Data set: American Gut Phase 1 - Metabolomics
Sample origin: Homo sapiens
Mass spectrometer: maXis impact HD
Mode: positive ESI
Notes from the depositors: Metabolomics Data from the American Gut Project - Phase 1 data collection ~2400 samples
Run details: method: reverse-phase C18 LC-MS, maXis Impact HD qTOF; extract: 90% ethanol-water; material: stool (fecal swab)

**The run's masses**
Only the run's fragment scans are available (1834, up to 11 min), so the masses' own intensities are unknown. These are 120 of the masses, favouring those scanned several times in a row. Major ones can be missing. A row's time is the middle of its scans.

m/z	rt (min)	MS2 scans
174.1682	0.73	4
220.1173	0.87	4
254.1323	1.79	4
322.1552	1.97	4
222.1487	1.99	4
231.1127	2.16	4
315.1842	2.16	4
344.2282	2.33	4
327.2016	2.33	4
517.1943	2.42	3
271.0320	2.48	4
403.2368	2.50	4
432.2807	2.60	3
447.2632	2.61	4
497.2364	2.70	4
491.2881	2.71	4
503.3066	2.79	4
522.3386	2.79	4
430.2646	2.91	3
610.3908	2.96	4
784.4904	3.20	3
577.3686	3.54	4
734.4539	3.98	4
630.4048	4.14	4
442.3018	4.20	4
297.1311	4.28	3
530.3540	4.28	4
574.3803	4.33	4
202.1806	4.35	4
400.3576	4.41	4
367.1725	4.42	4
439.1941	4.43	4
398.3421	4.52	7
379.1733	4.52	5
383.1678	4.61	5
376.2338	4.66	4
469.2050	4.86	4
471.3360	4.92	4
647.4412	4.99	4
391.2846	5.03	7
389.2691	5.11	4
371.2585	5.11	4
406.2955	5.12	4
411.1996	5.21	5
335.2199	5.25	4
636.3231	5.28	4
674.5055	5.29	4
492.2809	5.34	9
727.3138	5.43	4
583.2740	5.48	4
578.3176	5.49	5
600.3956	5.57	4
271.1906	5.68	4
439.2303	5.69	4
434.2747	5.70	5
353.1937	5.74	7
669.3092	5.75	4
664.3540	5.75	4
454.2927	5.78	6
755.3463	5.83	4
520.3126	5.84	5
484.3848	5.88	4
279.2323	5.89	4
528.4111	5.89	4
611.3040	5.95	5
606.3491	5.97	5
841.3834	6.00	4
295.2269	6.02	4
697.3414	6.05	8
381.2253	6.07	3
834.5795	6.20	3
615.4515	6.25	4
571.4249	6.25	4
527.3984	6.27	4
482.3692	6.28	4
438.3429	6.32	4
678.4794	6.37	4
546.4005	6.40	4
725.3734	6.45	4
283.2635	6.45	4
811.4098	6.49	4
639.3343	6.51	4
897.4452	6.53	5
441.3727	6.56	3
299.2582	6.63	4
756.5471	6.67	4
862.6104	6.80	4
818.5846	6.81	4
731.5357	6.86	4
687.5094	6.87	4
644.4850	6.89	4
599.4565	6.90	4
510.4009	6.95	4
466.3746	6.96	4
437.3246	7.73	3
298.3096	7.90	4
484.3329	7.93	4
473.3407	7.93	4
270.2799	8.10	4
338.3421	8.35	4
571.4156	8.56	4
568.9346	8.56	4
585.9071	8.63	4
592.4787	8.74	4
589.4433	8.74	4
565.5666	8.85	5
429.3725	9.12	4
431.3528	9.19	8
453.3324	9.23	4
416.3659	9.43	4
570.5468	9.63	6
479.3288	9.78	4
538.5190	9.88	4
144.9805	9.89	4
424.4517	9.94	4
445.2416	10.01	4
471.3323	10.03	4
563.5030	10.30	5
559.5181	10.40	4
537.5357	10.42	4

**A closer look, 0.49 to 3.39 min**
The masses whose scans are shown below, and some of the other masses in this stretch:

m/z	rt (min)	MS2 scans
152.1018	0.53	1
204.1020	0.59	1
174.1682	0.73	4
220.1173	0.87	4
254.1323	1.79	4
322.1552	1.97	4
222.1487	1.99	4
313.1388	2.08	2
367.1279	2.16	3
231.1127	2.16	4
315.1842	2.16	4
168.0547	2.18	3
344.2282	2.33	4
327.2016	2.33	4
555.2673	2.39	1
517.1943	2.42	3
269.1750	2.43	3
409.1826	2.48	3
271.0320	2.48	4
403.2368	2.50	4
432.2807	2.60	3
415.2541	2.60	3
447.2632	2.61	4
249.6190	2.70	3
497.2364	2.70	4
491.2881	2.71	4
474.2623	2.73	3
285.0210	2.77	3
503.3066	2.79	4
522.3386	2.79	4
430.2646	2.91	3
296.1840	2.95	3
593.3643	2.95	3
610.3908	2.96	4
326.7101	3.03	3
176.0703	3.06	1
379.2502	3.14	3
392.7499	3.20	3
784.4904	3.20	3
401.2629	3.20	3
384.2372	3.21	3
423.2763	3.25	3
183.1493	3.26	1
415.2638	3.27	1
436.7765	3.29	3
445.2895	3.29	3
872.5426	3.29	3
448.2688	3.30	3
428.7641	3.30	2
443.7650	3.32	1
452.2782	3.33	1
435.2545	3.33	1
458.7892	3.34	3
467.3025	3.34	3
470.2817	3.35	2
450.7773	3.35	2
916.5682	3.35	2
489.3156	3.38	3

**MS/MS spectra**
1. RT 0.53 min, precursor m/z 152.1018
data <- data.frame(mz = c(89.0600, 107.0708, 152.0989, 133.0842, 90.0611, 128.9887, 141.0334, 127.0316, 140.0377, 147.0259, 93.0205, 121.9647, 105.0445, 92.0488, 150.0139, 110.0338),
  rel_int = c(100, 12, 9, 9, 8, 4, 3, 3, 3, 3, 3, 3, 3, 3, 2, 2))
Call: Fragments with one fitting formula: 107.0708 C4H11O3+. Formula: undetermined. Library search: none.

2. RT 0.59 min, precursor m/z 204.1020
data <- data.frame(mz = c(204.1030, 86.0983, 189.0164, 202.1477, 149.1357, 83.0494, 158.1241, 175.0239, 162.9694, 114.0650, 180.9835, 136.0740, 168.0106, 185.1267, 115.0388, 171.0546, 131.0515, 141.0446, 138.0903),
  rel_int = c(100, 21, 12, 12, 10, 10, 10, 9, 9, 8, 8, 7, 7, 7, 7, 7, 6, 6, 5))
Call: Ion formula probably C12H14NO2+. A better scan would help confirm this.

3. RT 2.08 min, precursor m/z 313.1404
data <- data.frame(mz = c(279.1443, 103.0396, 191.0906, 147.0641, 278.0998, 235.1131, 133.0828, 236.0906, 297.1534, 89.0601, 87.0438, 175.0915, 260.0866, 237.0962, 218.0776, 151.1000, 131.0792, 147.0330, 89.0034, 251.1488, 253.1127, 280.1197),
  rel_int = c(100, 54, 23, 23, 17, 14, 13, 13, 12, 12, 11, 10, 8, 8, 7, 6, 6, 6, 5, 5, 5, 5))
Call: Fragments with one fitting formula: 103.0396 C4H7O3+, 89.0601 C4H9O2+, 87.0438 C4H7O2+. Formula candidates: C12H26O7P+, score 0.19. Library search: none.

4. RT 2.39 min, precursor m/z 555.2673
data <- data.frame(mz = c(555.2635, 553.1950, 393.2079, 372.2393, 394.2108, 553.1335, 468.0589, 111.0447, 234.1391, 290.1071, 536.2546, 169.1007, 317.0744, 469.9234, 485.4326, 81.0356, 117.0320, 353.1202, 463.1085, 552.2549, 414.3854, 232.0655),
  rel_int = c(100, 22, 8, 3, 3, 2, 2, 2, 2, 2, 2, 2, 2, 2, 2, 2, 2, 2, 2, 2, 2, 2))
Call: Fragments with one fitting formula: 169.1007 C13H13+, 111.0447 C6H7O2+. Formula: undetermined. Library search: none.

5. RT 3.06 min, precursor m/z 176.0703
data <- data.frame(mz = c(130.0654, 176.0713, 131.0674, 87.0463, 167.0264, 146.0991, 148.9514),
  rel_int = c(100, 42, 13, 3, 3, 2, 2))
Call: [M+H]+ of C10H9NO2, probably Indole-3-acetic acid, O=C(O)Cc1c[nH]c2ccccc12. A better scan would help confirm this.
Assigned peaks:
- 130.0654: C9H8N+ indolylmethyl (quinolinium)
- 176.0713: precursor
Structure candidates for C10H9NO2 [M+H]+, most likely first:
- 71% Indole-3-acetic acid, O=C(O)Cc1c[nH]c2ccccc12
- 29% something else

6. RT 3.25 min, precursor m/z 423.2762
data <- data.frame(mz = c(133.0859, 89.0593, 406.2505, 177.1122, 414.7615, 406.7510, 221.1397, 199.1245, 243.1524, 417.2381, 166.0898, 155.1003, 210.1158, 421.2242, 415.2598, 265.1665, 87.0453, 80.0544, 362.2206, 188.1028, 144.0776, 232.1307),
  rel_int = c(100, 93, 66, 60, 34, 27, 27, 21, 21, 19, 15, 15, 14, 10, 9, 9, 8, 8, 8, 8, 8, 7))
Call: Mass differences fit NH3 to 406.2505. Fragments with one fitting formula: 89.0593 C4H9O2+. Often a marker: 89.0593 (polyethylene glycol unit); isomers are possible. Formula: undetermined. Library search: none.

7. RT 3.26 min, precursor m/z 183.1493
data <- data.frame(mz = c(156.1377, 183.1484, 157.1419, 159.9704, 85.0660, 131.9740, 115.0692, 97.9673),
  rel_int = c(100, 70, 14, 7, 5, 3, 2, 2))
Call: C10H19N2O+; most likely C10H18N2O as [M+H]+. No structure assigned.
Assigned peaks:
- 156.1377: C9H18NO+ loss of HCN
- 183.1484: precursor

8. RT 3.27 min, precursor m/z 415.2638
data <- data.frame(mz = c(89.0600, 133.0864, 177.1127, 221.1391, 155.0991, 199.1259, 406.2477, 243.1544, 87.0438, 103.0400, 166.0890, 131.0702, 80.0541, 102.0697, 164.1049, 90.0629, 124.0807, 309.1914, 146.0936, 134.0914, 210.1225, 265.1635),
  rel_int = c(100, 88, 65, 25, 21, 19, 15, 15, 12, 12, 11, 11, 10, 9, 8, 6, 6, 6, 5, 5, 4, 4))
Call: Fragments with one fitting formula: 131.0702 C6H11O3+, 89.0600 C4H9O2+, 87.0438 C4H7O2+. Often a marker: 89.0600 (polyethylene glycol unit); isomers are possible. Formula: undetermined. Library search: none.

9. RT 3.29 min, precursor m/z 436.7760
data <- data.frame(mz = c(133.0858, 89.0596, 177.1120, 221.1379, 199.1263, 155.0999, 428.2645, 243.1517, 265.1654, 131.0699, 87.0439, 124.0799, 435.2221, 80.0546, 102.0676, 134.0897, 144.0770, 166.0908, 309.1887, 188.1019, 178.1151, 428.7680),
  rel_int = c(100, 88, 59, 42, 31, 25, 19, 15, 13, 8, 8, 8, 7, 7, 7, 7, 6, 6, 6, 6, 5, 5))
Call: Fragments with one fitting formula: 89.0596 C4H9O2+, 87.0439 C4H7O2+. Often a marker: 89.0596 (polyethylene glycol unit); isomers are possible. Formula: undetermined. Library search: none.

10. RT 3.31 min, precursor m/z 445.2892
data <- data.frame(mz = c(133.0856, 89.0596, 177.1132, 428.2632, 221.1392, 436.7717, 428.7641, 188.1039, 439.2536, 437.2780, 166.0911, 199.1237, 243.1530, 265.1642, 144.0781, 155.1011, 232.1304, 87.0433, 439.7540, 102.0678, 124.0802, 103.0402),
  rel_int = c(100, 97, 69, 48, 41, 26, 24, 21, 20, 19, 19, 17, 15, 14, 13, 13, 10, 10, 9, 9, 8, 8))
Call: Mass differences fit NH3 to 428.2632. Fragments with one fitting formula: 89.0596 C4H9O2+, 87.0433 C4H7O2+. Often a marker: 89.0596 (polyethylene glycol unit); isomers are possible. Formula: undetermined. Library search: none.

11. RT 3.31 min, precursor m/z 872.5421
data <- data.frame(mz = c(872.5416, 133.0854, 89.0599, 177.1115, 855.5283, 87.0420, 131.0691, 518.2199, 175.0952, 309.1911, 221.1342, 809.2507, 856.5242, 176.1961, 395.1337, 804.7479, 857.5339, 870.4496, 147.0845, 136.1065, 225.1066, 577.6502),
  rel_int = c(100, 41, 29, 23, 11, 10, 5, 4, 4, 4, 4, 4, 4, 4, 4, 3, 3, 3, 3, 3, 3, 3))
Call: Tentatively OCCOCCOCCOCCOCCOCCOCCOCCOCCOCCOCCOCCOCCOCCOCCOCCOCCOCCOCCO (C38H78O20, [M+NH4]+). A better scan would help confirm this.
Assigned peaks:
- 89.0599: C4H9O2+
- 131.0691: C6H11O3+
- 175.0952: C8H15O4+
- 309.1911: C14H29O7+
- 395.1337: C19H23O9+
- 872.5416: precursor
Structure candidates for C38H78O20 [M+NH4]+, most likely first:
- 68% OCCOCCOCCOCCOCCOCCOCCOCCOCCOCCOCCOCCOCCOCCOCCOCCOCCOCCOCCO
- 32% something else

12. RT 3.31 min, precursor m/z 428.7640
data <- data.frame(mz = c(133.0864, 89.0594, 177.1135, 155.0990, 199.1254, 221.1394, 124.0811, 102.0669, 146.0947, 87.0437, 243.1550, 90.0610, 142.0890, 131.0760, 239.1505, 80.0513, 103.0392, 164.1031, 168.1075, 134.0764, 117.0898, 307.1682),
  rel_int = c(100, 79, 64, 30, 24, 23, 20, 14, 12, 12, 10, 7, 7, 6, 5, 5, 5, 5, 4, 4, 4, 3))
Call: Fragments with one fitting formula: 103.0392 C4H7O3+, 89.0594 C4H9O2+, 87.0437 C4H7O2+. Often a marker: 89.0594 (polyethylene glycol unit); isomers are possible. Formula: undetermined. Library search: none.

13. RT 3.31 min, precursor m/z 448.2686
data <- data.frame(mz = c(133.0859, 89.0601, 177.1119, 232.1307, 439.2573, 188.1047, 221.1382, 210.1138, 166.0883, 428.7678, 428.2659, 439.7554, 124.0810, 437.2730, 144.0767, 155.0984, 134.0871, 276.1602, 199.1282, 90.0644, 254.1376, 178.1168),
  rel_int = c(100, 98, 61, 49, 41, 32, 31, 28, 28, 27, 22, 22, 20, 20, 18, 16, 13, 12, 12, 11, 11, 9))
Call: Fragments with one fitting formula: 89.0601 C4H9O2+. Often a marker: 89.0601 (polyethylene glycol unit); isomers are possible. Formula: undetermined. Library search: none.

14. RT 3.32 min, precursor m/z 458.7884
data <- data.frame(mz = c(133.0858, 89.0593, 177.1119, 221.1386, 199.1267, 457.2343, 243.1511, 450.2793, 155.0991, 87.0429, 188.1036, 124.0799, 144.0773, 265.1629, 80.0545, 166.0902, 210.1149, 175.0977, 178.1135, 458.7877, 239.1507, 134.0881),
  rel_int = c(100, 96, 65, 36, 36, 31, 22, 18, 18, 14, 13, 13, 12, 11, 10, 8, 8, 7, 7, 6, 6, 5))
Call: Fragments with one fitting formula: 89.0593 C4H9O2+, 87.0429 C4H7O2+. Often a marker: 89.0593 (polyethylene glycol unit); isomers are possible. Formula: undetermined. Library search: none.

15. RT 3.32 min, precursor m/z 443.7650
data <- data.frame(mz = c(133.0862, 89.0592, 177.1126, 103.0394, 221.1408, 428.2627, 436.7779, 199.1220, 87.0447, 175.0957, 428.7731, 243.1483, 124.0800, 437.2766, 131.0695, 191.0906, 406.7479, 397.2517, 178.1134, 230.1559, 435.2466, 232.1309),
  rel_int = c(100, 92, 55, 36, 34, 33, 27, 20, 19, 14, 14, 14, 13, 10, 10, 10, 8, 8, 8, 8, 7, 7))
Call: Fragments with one fitting formula: 103.0394 C4H7O3+, 89.0592 C4H9O2+, 87.0447 C4H7O2+. Often a marker: 89.0592 (polyethylene glycol unit); isomers are possible. Formula: undetermined. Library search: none.

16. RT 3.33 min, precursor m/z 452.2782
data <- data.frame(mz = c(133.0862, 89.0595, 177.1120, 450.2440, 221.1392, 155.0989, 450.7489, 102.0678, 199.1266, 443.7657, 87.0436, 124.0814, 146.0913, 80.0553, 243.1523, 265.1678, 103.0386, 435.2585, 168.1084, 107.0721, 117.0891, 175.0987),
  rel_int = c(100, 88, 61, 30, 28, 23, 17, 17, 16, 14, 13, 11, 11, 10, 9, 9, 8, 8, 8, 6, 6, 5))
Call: Fragments with one fitting formula: 146.0913 C5H12N3O2+, 103.0386 C4H7O3+, 89.0595 C4H9O2+, 87.0436 C4H7O2+. Often a marker: 89.0595 (polyethylene glycol unit); isomers are possible. Formula: undetermined. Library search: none.

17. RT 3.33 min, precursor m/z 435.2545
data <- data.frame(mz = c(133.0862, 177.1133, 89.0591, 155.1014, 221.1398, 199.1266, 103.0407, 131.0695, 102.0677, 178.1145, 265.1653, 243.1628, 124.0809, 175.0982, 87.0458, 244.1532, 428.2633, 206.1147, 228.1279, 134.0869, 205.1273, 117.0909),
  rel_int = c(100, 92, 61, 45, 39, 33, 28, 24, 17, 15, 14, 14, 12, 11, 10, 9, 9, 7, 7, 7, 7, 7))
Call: Fragments with one fitting formula: 89.0591 C4H9O2+. Often a marker: 89.0591 (polyethylene glycol unit); isomers are possible. Formula: undetermined. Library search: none.

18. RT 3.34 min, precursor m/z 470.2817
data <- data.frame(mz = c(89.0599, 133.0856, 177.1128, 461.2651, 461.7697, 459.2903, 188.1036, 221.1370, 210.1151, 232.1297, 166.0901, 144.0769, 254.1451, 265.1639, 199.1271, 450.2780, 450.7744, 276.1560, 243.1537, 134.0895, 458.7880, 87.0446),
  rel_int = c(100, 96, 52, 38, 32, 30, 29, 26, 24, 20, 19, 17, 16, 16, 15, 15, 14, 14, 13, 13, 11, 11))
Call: Fragments with one fitting formula: 89.0599 C4H9O2+, 87.0446 C4H7O2+. Often a marker: 89.0599 (polyethylene glycol unit); isomers are possible. Formula: undetermined. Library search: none.

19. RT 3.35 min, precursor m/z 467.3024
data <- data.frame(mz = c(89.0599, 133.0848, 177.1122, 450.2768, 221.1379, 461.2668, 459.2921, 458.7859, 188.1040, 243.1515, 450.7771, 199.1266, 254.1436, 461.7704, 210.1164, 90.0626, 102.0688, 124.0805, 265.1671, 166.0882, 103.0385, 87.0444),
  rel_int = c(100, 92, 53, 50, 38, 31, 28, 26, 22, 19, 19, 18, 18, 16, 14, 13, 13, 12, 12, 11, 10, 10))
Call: Ion formula probably C26H43O7+. A better scan would help confirm this.
Assigned peaks:
- 87.0444: C4H7O2+
- 103.0385: C4H7O3+

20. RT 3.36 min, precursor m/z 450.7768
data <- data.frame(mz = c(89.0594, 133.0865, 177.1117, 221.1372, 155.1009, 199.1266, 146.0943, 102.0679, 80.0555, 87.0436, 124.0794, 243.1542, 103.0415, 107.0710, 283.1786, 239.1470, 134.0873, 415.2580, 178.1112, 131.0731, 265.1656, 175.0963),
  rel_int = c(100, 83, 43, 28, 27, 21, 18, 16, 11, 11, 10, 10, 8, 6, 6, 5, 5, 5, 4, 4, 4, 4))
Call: Fragments with one fitting formula: 107.0710 C4H11O3+, 89.0594 C4H9O2+, 87.0436 C4H7O2+. Often a marker: 89.0594 (polyethylene glycol unit); isomers are possible. Formula: undetermined. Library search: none.

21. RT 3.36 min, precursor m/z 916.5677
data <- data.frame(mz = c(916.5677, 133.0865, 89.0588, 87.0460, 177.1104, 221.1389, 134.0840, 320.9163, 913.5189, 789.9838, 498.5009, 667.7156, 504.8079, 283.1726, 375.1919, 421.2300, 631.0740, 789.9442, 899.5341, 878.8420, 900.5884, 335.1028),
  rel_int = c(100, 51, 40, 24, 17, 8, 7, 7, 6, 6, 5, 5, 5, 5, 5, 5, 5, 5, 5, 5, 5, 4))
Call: [M+NH4]+ of C40H82O21, probably OCCOCCOCCOCCOCCOCCOCCOCCOCCOCCOCCOCCOCCOCCOCCOCCOCCOCCOCCOCCO.
Assigned peaks:
- 89.0588: C4H9O2+
- 221.1389: C10H21O5+
- 498.5009: C35H64N+
- 916.5677: precursor
Structure candidates for C40H82O21 [M+NH4]+, most likely first:
- 72% OCCOCCOCCOCCOCCOCCOCCOCCOCCOCCOCCOCCOCCOCCOCCOCCOCCOCCOCCOCCO
- 28% something else

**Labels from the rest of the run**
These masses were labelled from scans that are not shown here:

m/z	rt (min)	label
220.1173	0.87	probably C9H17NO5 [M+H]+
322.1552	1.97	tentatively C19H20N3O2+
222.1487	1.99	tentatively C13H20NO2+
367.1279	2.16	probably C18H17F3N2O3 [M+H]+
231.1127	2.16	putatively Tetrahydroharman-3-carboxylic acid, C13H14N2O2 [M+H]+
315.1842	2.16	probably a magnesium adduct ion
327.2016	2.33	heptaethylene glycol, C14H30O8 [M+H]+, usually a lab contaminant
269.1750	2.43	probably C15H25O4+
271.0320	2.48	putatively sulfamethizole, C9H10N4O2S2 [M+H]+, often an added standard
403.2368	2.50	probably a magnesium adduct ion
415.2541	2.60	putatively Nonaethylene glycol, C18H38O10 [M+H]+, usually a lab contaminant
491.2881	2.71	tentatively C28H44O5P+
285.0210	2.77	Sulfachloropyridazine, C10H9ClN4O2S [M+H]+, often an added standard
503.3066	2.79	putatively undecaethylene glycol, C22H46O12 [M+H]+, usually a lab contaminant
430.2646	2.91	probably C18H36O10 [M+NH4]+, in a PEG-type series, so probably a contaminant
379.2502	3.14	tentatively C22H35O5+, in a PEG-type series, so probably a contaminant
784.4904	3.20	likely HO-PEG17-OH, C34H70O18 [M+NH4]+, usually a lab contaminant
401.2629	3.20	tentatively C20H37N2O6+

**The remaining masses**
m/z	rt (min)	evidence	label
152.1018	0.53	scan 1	unlabelled
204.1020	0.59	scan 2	tentatively C12H14NO2+
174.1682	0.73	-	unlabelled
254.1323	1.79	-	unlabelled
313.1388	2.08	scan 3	unlabelled
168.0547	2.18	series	likely a PEG-type polymer or detergent, one of a series 44.026 Da apart in neutral mass
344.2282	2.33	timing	probably [M+NH4]+ of the molecule that gives 327.2016 (heptaethylene glycol), usually a lab contaminant
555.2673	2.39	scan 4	unlabelled
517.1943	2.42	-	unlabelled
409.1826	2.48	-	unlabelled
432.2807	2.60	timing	probably [M+NH4]+ of the molecule that gives 415.2541 (putatively Nonaethylene glycol), usually a lab contaminant
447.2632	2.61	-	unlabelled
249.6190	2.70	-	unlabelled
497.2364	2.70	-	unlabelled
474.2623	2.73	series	likely a PEG-type polymer or detergent, one of a series 44.026 Da apart in neutral mass
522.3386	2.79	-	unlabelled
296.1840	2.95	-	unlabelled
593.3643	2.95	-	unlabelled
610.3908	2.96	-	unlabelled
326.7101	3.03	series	likely a PEG-type polymer or detergent, one of a series 44.026 Da apart in neutral mass
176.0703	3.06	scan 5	likely Indole-3-acetic acid, C10H9NO2 [M+H]+
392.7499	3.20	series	likely a PEG-type polymer or detergent, one of a series 44.026 Da apart in neutral mass
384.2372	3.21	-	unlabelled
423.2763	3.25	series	likely a PEG-type polymer or detergent, one of a series 44.026 Da apart in neutral mass
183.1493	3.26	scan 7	probably C10H18N2O [M+H]+
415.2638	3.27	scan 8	unlabelled
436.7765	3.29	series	likely a PEG-type polymer or detergent, one of a series 44.026 Da apart in neutral mass
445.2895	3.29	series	likely a PEG-type polymer or detergent, one of a series 44.026 Da apart in neutral mass
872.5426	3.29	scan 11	tentatively OCCOCCOCCOCCOCCOCCOCCOCCOCCOCCOCCOCCOCCOCCOCCOCCOCCOCCOCCO, C38H78O20 [M+NH4]+, usually a lab contaminant
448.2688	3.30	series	likely a PEG-type polymer or detergent, one of a series 44.026 Da apart in neutral mass
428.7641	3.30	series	likely a PEG-type polymer or detergent, one of a series 44.026 Da apart in neutral mass
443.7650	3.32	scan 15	unlabelled
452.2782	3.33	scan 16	unlabelled
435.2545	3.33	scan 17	unlabelled
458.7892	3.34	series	likely a PEG-type polymer or detergent, one of a series 44.026 Da apart in neutral mass
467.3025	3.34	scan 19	tentatively C26H43O7+, in a PEG-type series, so probably a contaminant
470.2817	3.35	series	likely a PEG-type polymer or detergent, one of a series 44.026 Da apart in neutral mass
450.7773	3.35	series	likely a PEG-type polymer or detergent, one of a series 44.026 Da apart in neutral mass
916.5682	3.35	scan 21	likely OCCOCCOCCOCCOCCOCCOCCOCCOCCOCCOCCOCCOCCOCCOCCOCCOCCOCCOCCOCCO, C40H82O21 [M+NH4]+, usually a lab contaminant
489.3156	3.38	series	likely a PEG-type polymer or detergent, one of a series 44.026 Da apart in neutral mass

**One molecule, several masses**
- At 2.33 min, 2 masses probably come from one molecule, heptaethylene glycol (C14H30O8), usually a lab contaminant: 327.2016 [M+H]+ and 344.2282 [M+NH4]+.
- At 2.60 min, 2 masses probably come from one molecule, putatively Nonaethylene glycol (C18H38O10), usually a lab contaminant: 415.2541 [M+H]+ and 432.2807 [M+NH4]+.